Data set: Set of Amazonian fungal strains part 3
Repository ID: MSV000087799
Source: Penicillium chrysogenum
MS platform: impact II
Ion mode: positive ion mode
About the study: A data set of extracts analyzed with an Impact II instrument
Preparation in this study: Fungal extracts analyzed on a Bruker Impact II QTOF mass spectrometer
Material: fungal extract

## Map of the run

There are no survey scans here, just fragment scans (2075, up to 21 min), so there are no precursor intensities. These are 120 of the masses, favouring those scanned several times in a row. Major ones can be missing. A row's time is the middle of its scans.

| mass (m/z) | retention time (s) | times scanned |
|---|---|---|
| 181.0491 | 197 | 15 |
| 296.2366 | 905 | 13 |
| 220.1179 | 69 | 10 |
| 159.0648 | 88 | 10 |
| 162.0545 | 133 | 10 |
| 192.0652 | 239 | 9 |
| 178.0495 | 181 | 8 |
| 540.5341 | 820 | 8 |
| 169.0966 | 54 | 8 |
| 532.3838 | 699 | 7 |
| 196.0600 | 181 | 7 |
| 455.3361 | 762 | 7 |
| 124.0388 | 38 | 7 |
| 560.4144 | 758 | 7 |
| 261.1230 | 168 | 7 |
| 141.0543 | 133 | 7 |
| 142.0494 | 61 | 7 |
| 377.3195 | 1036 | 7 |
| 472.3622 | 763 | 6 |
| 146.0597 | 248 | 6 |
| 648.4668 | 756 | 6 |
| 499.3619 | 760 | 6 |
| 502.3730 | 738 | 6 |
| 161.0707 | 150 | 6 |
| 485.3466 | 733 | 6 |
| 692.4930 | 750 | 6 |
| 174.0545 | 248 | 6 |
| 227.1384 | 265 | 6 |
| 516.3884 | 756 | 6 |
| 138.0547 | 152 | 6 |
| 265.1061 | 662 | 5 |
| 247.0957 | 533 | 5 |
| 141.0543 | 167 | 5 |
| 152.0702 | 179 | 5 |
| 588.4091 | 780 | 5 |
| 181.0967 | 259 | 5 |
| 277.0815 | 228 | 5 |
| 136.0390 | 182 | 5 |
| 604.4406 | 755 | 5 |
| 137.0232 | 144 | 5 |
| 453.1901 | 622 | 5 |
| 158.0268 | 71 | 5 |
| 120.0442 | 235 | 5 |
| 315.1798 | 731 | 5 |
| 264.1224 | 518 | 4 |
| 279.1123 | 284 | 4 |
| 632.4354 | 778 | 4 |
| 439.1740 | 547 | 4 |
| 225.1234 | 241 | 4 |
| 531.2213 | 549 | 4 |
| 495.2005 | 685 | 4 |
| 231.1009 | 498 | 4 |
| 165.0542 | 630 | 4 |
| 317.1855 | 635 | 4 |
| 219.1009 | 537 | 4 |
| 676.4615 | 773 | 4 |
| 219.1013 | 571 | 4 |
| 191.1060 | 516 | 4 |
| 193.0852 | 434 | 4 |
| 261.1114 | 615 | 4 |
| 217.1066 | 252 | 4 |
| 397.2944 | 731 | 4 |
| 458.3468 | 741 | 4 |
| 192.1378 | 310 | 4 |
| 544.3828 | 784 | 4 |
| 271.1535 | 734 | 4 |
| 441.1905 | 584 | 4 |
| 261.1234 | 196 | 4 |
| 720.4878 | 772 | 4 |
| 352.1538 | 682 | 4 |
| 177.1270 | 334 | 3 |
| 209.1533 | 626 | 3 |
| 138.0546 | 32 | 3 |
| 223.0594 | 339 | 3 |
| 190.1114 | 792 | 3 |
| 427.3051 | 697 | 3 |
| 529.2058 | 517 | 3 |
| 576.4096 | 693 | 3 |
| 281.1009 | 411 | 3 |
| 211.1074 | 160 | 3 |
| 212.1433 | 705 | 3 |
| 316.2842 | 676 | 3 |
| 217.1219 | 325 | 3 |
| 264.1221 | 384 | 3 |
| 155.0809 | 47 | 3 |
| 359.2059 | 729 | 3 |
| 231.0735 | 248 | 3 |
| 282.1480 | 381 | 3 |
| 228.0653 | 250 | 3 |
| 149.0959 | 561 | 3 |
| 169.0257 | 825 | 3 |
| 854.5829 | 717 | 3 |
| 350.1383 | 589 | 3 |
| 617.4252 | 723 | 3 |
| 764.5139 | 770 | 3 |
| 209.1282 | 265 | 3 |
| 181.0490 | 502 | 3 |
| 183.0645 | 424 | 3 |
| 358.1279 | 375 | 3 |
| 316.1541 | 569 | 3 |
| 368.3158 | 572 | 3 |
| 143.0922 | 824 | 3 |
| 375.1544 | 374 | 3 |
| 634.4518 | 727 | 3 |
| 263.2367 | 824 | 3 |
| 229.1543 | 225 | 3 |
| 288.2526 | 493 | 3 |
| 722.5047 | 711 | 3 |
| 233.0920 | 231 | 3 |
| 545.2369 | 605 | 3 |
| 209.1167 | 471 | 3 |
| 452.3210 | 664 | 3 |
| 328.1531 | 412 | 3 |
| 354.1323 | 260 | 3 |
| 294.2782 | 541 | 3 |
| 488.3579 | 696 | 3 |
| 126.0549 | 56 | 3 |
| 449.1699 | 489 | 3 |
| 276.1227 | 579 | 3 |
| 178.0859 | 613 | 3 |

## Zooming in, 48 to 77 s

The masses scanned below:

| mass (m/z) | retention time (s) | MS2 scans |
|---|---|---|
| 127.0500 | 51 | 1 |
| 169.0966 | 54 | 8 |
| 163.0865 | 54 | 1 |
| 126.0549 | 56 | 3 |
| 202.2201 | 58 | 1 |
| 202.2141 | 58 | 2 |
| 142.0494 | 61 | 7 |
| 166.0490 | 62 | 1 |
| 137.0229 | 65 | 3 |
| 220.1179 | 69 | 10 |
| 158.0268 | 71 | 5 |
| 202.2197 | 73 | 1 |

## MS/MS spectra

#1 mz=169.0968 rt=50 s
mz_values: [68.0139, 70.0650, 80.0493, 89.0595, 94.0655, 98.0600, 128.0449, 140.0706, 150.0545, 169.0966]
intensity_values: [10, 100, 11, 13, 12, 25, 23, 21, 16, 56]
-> C8H13N2O2+; most likely C8H12N2O2 as [M+H]+. No structure assigned. (p = 0.83).
Peaks: 140.0706 C7H10NO2+ (loss of CH3N) | 98.0600 C5H8NO+ (loss of C3H5NO) | 94.0655 C6H8N+ (loss of C2H5NO2) | 80.0493 C5H6N+ (loss of C3H7NO2) | 70.0650 C4H8N+ (loss of C4H5NO2) | 68.0139 C3H2NO+
Candidates for C8H12N2O2 [M+H]+, with the chance of each: Cyclo(-Ala-Pro), CC1N=C(O)C2CCCN2C1=O 0.14 | something else 0.86

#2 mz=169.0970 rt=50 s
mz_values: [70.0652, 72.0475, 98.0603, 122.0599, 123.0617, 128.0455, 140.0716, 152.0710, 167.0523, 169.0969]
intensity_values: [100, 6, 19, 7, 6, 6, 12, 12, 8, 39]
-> C8H13N2O2+; most likely C8H12N2O2 as [M+H]+. No structure assigned. (p = 0.84).
Peaks: 169.0969 C8H13N2O2+ precursor | 152.0710 C8H10NO2+ (loss of NH3) | 140.0716 C7H10NO2+ (loss of CH3N) | 122.0599 C7H8NO+ (loss of CH5NO) | 98.0603 C5H8NO+ (loss of C3H5NO) | 70.0652 C4H8N+ (loss of C4H5NO2)

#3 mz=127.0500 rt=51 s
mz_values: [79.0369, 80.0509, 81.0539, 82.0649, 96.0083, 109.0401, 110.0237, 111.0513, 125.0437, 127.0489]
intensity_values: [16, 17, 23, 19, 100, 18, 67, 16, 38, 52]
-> C5H7N2O2+; most likely C5H6N2O2 as [M+H]+. No structure assigned. (p = 0.84).
Peaks: 127.0489 C5H7N2O2+ precursor | 110.0237 C5H4NO2+ (loss of NH3) | 109.0401 C5H5N2O+ (loss of H2O) | 96.0083 C4H2NO2+ (loss of CH5N)

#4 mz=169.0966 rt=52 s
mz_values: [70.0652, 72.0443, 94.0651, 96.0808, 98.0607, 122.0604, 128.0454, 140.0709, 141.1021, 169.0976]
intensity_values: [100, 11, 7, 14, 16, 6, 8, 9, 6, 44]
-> [M+H]+ of C8H12N2O2; best candidate, uncertain: Cyclo(-Ala-Pro), CC1N=C(O)C2CCCN2C1=O. (p = 0.63).
Peaks: 169.0976 C8H13N2O2+ precursor | 141.1021 C7H13N2O+ (loss of CO) | 140.0709 C7H10NO2+ (loss of CH3N) | 122.0604 C7H8NO+ (loss of CH5NO) | 98.0607 C5H8NO+ (loss of C3H5NO) | 96.0808 C6H10N+ (loss of C2H3NO2) | 94.0651 C6H8N+ (loss of C2H5NO2) | 72.0443 C3H6NO+ (loss of C5H7NO) | 70.0652 C4H8N+ (loss of C4H5NO2)
Candidates for C8H12N2O2 [M+H]+, with the chance of each: Cyclo(-Ala-Pro), CC1N=C(O)C2CCCN2C1=O 0.63 | CC1NC(=O)C(=O)N2CCCC12 0.04 | CN1CC(=O)C2CCCN2C1=O 0.03 | CN1CC(=O)N2CCCC2C1=O 0.03 | something else 0.27

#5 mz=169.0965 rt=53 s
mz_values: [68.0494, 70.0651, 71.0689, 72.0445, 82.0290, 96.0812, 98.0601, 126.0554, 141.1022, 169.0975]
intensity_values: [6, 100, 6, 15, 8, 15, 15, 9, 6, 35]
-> [M+H]+ of C8H12N2O2; best candidate, uncertain: Cyclo(-Ala-Pro), CC1N=C(O)C2CCCN2C1=O. (p = 0.63).
Peaks: 169.0975 C8H13N2O2+ precursor | 141.1022 C7H13N2O+ (loss of CO) | 126.0554 C6H8NO2+ (loss of C2H5N) | 98.0601 C5H8NO+ (loss of C3H5NO) | 96.0812 C6H10N+ (loss of C2H3NO2) | 82.0290 C4H4NO+ (loss of C4H9NO) | 72.0445 C3H6NO+ (loss of C5H7NO) | 70.0651 C4H8N+ (loss of C4H5NO2) | 68.0494 C4H6N+
Candidates for C8H12N2O2 [M+H]+, with the chance of each: Cyclo(-Ala-Pro), CC1N=C(O)C2CCCN2C1=O 0.63 | something else 0.37

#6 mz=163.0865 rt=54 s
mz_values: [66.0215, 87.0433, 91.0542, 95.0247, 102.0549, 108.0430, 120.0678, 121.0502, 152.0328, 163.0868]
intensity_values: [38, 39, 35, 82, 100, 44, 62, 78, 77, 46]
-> Ion formula probably C9H11N2O+.

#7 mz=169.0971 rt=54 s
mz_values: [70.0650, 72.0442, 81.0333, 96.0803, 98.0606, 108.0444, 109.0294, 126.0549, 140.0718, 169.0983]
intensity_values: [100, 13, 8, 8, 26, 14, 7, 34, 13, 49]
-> Tentatively Cyclo(-Ala-Pro), CC1N=C(O)C2CCCN2C1=O or a related isomer (C8H12N2O2, [M+H]+). (p = 0.51).
Peaks: 169.0983 C8H13N2O2+ precursor | 126.0549 C6H8NO2+ (loss of C2H5N) | 109.0294 C6H5O2+ (loss of C2H8N2) | 108.0444 C6H6NO+ (loss of C2H7NO) | 98.0606 C5H8NO+ (loss of C3H5NO) | 96.0803 C6H10N+ (loss of C2H3NO2) | 81.0333 C5H5O+ (loss of C3H8N2O) | 72.0442 C3H6NO+ (loss of C5H7NO) | 70.0650 C4H8N+ (loss of C4H5NO2)
Candidates for C8H12N2O2 [M+H]+, with the chance of each: Cyclo(-Ala-Pro), CC1N=C(O)C2CCCN2C1=O 0.41 | CN1CC(=O)N2CCCC2C1=O 0.04 | something else 0.55

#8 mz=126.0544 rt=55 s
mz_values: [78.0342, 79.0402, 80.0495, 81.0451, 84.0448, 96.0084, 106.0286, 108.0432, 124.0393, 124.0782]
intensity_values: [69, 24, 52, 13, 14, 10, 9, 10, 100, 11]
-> Composition C6H8NO2+; not identified further. Possibly formed in the source.

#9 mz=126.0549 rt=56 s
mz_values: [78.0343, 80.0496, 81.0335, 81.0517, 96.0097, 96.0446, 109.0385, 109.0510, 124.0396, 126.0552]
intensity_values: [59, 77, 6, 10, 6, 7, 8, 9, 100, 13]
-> Composition C6H8NO2+; not identified further. Possibly formed in the source. (p = 1.00).
Peaks: 126.0552 C6H8NO2+ precursor | 96.0446 C5H6NO+ (loss of CH2O) | 81.0335 C5H5O+ (loss of CH3NO) | 80.0496 C5H6N+ (loss of CH2O2) | 78.0343 C5H4N+ (loss of CH4O2)

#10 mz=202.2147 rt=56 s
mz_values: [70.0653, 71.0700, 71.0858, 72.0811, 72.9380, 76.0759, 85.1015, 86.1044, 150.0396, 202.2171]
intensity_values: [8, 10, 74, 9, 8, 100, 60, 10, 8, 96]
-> C12H28NO+; most likely C12H27NO as [M+H]+. No structure assigned. (p = 0.93).
Peaks: 202.2171 C12H28NO+ precursor | 85.1015 C6H13+ | 76.0759 C3H10NO+ | 72.0811 C4H10N+ | 71.0858 C5H11+ | 70.0653 C4H8N+

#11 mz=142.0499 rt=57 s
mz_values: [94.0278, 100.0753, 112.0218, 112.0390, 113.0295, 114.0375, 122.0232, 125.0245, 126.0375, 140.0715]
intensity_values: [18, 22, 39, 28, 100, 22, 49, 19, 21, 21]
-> Ion formula probably C6H8NO3+. Some main peaks are unassigned, so the spectrum may be mixed.

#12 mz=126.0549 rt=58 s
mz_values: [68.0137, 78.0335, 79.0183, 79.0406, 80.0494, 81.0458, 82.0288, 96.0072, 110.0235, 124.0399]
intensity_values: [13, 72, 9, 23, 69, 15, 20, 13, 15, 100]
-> Composition C6H8NO2+; not identified further. Possibly formed in the source. (p = 1.00).
Peaks: 110.0235 C5H4NO2+ (loss of CH4) | 96.0072 C4H2NO2+ (loss of C2H6) | 82.0288 C4H4NO+ (loss of C2H4O) | 80.0494 C5H6N+ (loss of CH2O2) | 79.0183 C5H3O+ (loss of CH5NO) | 78.0335 C5H4N+ (loss of CH4O2) | 68.0137 C3H2NO+ (loss of C3H6O)

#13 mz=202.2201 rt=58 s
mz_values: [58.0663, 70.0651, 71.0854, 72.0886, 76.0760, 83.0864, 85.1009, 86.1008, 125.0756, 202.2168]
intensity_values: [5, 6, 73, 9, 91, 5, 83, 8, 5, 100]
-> Unknown.

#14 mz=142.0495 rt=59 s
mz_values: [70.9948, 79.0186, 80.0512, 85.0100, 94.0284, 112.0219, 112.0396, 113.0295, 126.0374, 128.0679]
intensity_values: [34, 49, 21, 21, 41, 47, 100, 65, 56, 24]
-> Composition C6H8NO3+; not identified further. Some main peaks are unassigned, so the spectrum may be mixed.

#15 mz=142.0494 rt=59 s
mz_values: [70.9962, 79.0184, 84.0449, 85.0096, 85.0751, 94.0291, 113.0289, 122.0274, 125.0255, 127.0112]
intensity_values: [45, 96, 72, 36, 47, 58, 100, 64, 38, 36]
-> Composition C6H8NO3+; not identified further. Some main peaks are unassigned, so the spectrum may be mixed.

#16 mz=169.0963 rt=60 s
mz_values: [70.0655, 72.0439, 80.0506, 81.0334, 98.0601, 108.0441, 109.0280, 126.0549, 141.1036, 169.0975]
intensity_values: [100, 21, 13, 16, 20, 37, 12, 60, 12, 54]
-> Tentatively Cyclo(-Ala-Pro), CC1N=C(O)C2CCCN2C1=O or a related isomer (C8H12N2O2, [M+H]+). (p = 0.51).
Peaks: 169.0975 C8H13N2O2+ precursor | 126.0549 C6H8NO2+ (loss of C2H5N) | 109.0280 C6H5O2+ (loss of C2H8N2) | 108.0441 C6H6NO+ (loss of C2H7NO) | 98.0601 C5H8NO+ (loss of C3H5NO) | 81.0334 C5H5O+ (loss of C3H8N2O) | 72.0439 C3H6NO+ (loss of C5H7NO) | 70.0655 C4H8N+ (loss of C4H5NO2)
Candidates for C8H12N2O2 [M+H]+, with the chance of each: Cyclo(-Ala-Pro), CC1N=C(O)C2CCCN2C1=O 0.41 | CN1CC(=O)N2CCCC2C1=O 0.04 | something else 0.55

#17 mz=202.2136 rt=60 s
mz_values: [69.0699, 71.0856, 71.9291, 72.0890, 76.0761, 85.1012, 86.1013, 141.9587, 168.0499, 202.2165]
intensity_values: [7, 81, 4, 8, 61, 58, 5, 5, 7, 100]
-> C12H28NO+; most likely C12H27NO as [M+H]+. No structure assigned. (p = 0.84).
Peaks: 202.2165 C12H28NO+ precursor | 85.1012 C6H13+ | 76.0761 C3H10NO+ | 71.0856 C5H11+ | 69.0699 C5H9+

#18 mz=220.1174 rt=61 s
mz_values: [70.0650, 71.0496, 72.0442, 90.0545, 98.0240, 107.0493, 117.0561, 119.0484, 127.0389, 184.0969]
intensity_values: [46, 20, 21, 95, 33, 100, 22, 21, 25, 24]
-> [M+H]+ of C9H17NO5; best candidate, uncertain: pantothenic acid, CC(C)(CO)C(O)C(=O)NCCC(=O)O. (p = 0.57).
Peaks: 184.0969 C9H14NO3+ (loss of 2 H2O) | 127.0389 C6H7O3+ | 119.0484 C8H7O+ | 107.0493 C7H7O+ | 98.0240 C4H4NO2+ | 90.0545 C3H8NO2+ | 72.0442 C3H6NO+ | 71.0496 C4H7O+ | 70.0650 C4H8N+
Candidates for C9H17NO5 [M+H]+, with the chance of each: pantothenic acid, CC(C)(CO)C(O)C(=O)NCCC(=O)O 0.57 | Hyacinthacine c4, CC1C(O)C(O)C2C(O)C(O)C(CO)N12 0.07 | COC(=O)CNC(=O)C(O)C(C)(C)CO 0.03 | something else 0.33

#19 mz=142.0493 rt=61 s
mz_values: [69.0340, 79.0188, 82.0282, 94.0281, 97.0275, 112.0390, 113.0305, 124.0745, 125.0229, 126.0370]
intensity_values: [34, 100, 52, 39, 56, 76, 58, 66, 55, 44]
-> Composition C6H8NO3+; not identified further. Some main peaks are unassigned, so the spectrum may be mixed.

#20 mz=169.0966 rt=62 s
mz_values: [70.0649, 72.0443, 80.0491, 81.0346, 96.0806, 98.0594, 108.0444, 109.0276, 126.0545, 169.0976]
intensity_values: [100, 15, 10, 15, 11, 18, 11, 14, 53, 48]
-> Composition C8H13N2O2+; not identified further. (p = 0.99).
Peaks: 169.0976 C8H13N2O2+ precursor | 126.0545 C6H8NO2+ (loss of C2H5N) | 109.0276 C6H5O2+ (loss of C2H8N2) | 108.0444 C6H6NO+ (loss of C2H7NO) | 98.0594 C5H8NO+ (loss of C3H5NO) | 96.0806 C6H10N+ (loss of C2H3NO2) | 81.0346 C5H5O+ (loss of C3H8N2O) | 80.0491 C5H6N+ (loss of C3H7NO2) | 72.0443 C3H6NO+ (loss of C5H7NO) | 70.0649 C4H8N+ (loss of C4H5NO2)

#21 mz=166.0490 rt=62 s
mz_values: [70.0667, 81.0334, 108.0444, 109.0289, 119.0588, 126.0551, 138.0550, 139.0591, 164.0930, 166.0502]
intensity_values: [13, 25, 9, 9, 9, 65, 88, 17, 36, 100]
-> C8H8NO3+; most likely C8H7NO3 as [M+H]+. No structure assigned. (p = 0.90).
Peaks: 166.0502 C8H8NO3+ precursor | 138.0550 C7H8NO2+ (loss of CO) | 109.0289 C6H5O2+ (loss of C2H3NO) | 108.0444 C6H6NO+ (loss of C2H2O2) | 81.0334 C5H5O+ (loss of C3H3NO2)
Candidates for C8H7NO3 [M+H]+, with the chance of each: 5-Pyridoxolactone, Cc1ncc2c(c1O)COC2=O 0.24 | 4-Pyridoxolactone, Cc1ncc2c(c1O)C(=O)OC2 0.21 | 7-hydroxy-4H-1,2-benzoxazin-3-one, O=C1Cc2ccc(O)cc2ON1 0.04 | something else 0.51

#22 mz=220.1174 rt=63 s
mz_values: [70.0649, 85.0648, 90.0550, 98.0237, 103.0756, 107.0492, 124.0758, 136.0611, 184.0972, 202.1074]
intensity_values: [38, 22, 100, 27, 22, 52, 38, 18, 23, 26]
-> Likely pantothenic acid, CC(C)(CO)C(O)C(=O)NCCC(=O)O (C9H17NO5, [M+H]+). (p = 0.77).
Peaks: 202.1074 C9H16NO4+ (loss of H2O) | 184.0972 C9H14NO3+ (loss of 2 H2O) | 136.0611 C4H10NO4+ (loss of C5H8O) | 124.0758 C7H10NO+ | 107.0492 C7H7O+ | 103.0756 C5H11O2+ | 98.0237 C4H4NO2+ | 90.0550 C3H8NO2+ | 85.0648 C5H9O+ | 70.0649 C4H8N+
Candidates for C9H17NO5 [M+H]+, with the chance of each: pantothenic acid, CC(C)(CO)C(O)C(=O)NCCC(=O)O 0.77 | COC(=O)CNC(=O)C(O)C(C)(C)CO 0.05 | 3-[(3,5-dihydroxy-3-methylpentanoyl)amino]propanoic acid, CC(O)(CCO)CC(=O)NCCC(=O)O 0.04 | something else 0.14

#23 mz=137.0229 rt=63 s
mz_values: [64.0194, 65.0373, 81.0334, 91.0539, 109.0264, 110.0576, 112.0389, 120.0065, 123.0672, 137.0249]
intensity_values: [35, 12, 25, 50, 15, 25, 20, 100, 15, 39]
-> Ion formula probably C7H5O3+. Some main peaks are unassigned, so the spectrum may be mixed.

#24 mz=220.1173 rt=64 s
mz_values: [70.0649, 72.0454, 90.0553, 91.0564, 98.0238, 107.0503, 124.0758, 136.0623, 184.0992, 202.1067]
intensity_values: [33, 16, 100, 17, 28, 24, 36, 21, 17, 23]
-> [M+H]+ of C9H17NO5; best candidate, uncertain: pantothenic acid, CC(C)(CO)C(O)C(=O)NCCC(=O)O. (p = 0.57).
Peaks: 202.1067 C9H16NO4+ (loss of H2O) | 124.0758 C7H10NO+ | 98.0238 C4H4NO2+ | 90.0553 C3H8NO2+ | 72.0454 C3H6NO+ | 70.0649 C4H8N+
Candidates for C9H17NO5 [M+H]+, with the chance of each: pantothenic acid, CC(C)(CO)C(O)C(=O)NCCC(=O)O 0.57 | 2-[(2,4-dihydroxy-3,3-dimethylbutanoyl)amino]propanoic acid, CC(NC(=O)C(O)C(C)(C)CO)C(=O)O 0.04 | something else 0.39

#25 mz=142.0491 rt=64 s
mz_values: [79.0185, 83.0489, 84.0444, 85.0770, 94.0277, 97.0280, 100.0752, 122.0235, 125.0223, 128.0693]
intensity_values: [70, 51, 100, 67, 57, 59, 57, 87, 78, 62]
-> Composition C6H8NO3+; not identified further. Some main peaks are unassigned, so the spectrum may be mixed.

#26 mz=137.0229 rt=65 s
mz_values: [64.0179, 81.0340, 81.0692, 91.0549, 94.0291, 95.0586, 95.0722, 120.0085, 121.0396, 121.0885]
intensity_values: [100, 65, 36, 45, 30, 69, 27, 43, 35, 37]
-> Ion formula probably C7H5O3+. Some main peaks are unassigned, so the spectrum may be mixed.

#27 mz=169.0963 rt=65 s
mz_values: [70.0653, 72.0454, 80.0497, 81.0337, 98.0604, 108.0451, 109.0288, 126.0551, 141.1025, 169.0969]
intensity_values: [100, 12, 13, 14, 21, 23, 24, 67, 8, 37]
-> Tentatively Cyclo(-Ala-Pro), CC1N=C(O)C2CCCN2C1=O or a related isomer (C8H12N2O2, [M+H]+). (p = 0.51). Likely class: Carboxylic acids and derivatives.
Peaks: 169.0969 C8H13N2O2+ precursor | 141.1025 C7H13N2O+ (loss of CO) | 126.0551 C6H8NO2+ (loss of C2H5N) | 109.0288 C6H5O2+ (loss of C2H8N2) | 108.0451 C6H6NO+ (loss of C2H7NO) | 98.0604 C5H8NO+ (loss of C3H5NO) | 81.0337 C5H5O+ (loss of C3H8N2O) | 80.0497 C5H6N+ (loss of C3H7NO2) | 72.0454 C3H6NO+ (loss of C5H7NO) | 70.0653 C4H8N+ (loss of C4H5NO2)
Candidates for C8H12N2O2 [M+H]+, with the chance of each: Cyclo(-Ala-Pro), CC1N=C(O)C2CCCN2C1=O 0.41 | CN1CC(=O)N2CCCC2C1=O 0.04 | something else 0.55

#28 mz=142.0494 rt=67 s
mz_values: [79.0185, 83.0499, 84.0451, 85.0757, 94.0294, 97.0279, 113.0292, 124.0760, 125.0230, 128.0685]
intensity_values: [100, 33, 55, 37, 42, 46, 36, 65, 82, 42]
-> Composition C6H8NO3+; not identified further.

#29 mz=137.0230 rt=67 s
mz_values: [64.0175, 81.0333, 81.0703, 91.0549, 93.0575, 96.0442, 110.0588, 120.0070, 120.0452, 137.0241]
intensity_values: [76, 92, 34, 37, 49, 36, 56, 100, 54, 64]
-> Ion formula probably C7H5O3+. Some main peaks are unassigned, so the spectrum may be mixed.

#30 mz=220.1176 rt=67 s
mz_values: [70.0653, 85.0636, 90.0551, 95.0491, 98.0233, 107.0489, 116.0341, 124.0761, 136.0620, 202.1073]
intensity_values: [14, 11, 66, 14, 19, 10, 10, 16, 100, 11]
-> Composition C9H18NO5+; not identified further. (p = 1.00).
Peaks: 202.1073 C9H16NO4+ (loss of H2O) | 124.0761 C7H10NO+ | 116.0341 C4H6NO3+ | 107.0489 C7H7O+ | 98.0233 C4H4NO2+ | 95.0491 C6H7O+ | 90.0551 C3H8NO2+ | 70.0653 C4H8N+

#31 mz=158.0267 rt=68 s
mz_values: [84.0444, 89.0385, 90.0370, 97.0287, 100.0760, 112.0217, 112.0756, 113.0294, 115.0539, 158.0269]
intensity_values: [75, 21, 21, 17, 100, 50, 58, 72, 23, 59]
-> C6H8NO2S+; most likely C6H7NO2S as [M+H]+. No structure assigned. (p = 0.93).
Peaks: 158.0269 C6H8NO2S+ precursor | 112.0217 C5H6NS+ (loss of CH2O2) | 97.0287 C5H5O2+ (loss of CH3NS) | 84.0444 C4H6NO+ (loss of C2H2OS)
Candidates for C6H7NO2S [M+H]+, with the chance of each: Cc1ncsc1CC(=O)O 0.42 | something else 0.58

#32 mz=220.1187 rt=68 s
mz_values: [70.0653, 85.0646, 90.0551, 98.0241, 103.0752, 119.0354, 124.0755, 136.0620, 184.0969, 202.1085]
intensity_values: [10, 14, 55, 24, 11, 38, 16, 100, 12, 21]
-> Composition C9H18NO5+; not identified further. (p = 1.00).
Peaks: 202.1085 C9H16NO4+ (loss of H2O) | 184.0969 C9H14NO3+ (loss of 2 H2O) | 124.0755 C7H10NO+ | 103.0752 C5H11O2+ | 98.0241 C4H4NO2+ | 90.0551 C3H8NO2+ | 85.0646 C5H9O+ | 70.0653 C4H8N+

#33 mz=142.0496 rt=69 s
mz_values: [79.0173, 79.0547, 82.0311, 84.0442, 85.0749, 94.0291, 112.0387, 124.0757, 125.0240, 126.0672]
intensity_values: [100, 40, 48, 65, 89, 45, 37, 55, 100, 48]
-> Composition C6H8NO3+; not identified further. Some main peaks are unassigned, so the spectrum may be mixed.

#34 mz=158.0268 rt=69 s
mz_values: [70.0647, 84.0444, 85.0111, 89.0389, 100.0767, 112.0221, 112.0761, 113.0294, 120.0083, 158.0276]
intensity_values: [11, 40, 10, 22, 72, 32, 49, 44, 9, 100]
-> C6H8NO2S+; most likely C6H7NO2S as [M+H]+. No structure assigned.

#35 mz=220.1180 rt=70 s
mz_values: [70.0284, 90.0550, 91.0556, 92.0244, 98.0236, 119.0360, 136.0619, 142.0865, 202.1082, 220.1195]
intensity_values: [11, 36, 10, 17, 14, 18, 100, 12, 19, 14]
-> Composition C9H18NO5+; not identified further.

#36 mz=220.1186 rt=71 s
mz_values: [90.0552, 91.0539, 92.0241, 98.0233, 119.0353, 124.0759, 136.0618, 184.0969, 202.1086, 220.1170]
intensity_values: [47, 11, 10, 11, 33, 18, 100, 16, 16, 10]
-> Composition C9H18NO5+; not identified further.

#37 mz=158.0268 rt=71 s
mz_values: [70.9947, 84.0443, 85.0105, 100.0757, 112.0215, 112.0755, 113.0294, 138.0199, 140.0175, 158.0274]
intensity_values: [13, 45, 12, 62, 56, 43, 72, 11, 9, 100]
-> C6H8NO2S+; most likely C6H7NO2S as [M+H]+. No structure assigned. (p = 0.94).
Peaks: 158.0274 C6H8NO2S+ precursor | 140.0175 C6H6NOS+ (loss of H2O) | 112.0215 C5H6NS+ (loss of CH2O2) | 85.0105 C4H5S+ (loss of C2H3NO2) | 84.0443 C4H6NO+ (loss of C2H2OS) | 70.9947 C3H3S+ (loss of C3H5NO2)
Candidates for C6H7NO2S [M+H]+, with the chance of each: Cc1ncsc1CC(=O)O 0.42 | something else 0.58

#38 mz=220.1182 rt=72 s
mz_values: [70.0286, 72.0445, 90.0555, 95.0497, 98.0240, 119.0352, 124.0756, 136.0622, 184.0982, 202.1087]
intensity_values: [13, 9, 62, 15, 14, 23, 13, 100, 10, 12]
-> Composition C9H18NO5+; not identified further. (p = 1.00).
Peaks: 202.1087 C9H16NO4+ (loss of H2O) | 124.0756 C7H10NO+ | 98.0240 C4H4NO2+ | 95.0497 C6H7O+ | 90.0555 C3H8NO2+ | 72.0445 C3H6NO+ | 70.0286 C3H4NO+

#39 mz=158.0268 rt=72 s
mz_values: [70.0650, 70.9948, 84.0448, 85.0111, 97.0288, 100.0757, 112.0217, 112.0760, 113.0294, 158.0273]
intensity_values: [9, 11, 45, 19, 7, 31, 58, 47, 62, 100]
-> C6H8NO2S+; most likely C6H7NO2S as [M+H]+. No structure assigned. (p = 0.93).
Peaks: 158.0273 C6H8NO2S+ precursor | 112.0217 C5H6NS+ (loss of CH2O2) | 97.0288 C5H5O2+ (loss of CH3NS) | 85.0111 C4H5S+ (loss of C2H3NO2) | 84.0448 C4H6NO+ (loss of C2H2OS) | 70.9948 C3H3S+ (loss of C3H5NO2) | 70.0650 C4H8N+ (loss of C2O2S)
Candidates for C6H7NO2S [M+H]+, with the chance of each: Cc1ncsc1CC(=O)O 0.42 | something else 0.58

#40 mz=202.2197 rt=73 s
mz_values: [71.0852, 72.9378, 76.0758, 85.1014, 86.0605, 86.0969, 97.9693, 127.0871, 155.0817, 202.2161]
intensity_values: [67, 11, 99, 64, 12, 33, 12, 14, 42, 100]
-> Unknown.

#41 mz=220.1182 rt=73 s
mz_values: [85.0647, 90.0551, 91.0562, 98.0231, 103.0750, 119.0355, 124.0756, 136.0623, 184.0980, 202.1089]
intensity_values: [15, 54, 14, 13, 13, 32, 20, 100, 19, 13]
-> Composition C9H18NO5+; not identified further.

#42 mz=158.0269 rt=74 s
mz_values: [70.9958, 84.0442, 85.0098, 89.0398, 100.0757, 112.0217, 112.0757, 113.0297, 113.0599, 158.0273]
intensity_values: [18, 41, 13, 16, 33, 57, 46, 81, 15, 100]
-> C6H8NO2S+; most likely C6H7NO2S as [M+H]+. No structure assigned. (p = 0.93).
Peaks: 158.0273 C6H8NO2S+ precursor | 112.0217 C5H6NS+ (loss of CH2O2) | 85.0098 C4H5S+ (loss of C2H3NO2) | 84.0442 C4H6NO+ (loss of C2H2OS) | 70.9958 C3H3S+ (loss of C3H5NO2)
Candidates for C6H7NO2S [M+H]+, with the chance of each: Cc1ncsc1CC(=O)O 0.42 | something else 0.58

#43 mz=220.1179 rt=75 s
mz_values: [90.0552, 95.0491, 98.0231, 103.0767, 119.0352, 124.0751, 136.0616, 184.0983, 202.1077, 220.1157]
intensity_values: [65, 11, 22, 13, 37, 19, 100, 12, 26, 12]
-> Composition C9H18NO5+; not identified further.

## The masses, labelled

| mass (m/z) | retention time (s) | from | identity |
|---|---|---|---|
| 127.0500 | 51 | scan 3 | probably C5H6N2O2 [M+H]+ |
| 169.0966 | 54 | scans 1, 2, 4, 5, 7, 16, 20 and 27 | tentatively Cyclo(-Ala-Pro), C8H12N2O2 [M+H]+ |
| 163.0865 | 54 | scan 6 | tentatively C9H11N2O+ |
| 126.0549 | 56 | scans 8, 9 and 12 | probably C6H8NO2+ |
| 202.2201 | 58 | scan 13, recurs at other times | unassigned (perhaps background, or a peak's tail) |
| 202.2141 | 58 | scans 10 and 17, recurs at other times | probably C12H27NO [M+H]+ (perhaps background, or a peak's tail) |
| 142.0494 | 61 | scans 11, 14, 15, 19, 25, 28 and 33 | tentatively C6H8NO3+ (the spectrum may be mixed) |
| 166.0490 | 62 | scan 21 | probably C8H7NO3 [M+H]+ |
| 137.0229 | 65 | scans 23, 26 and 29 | tentatively C7H5O3+ (the spectrum may be mixed) |
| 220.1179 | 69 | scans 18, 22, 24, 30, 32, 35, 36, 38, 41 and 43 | likely pantothenic acid, C9H17NO5 [M+H]+ |
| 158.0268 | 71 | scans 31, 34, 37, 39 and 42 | probably C6H7NO2S [M+H]+ |
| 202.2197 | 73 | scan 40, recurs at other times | unassigned (perhaps background, or a peak's tail) |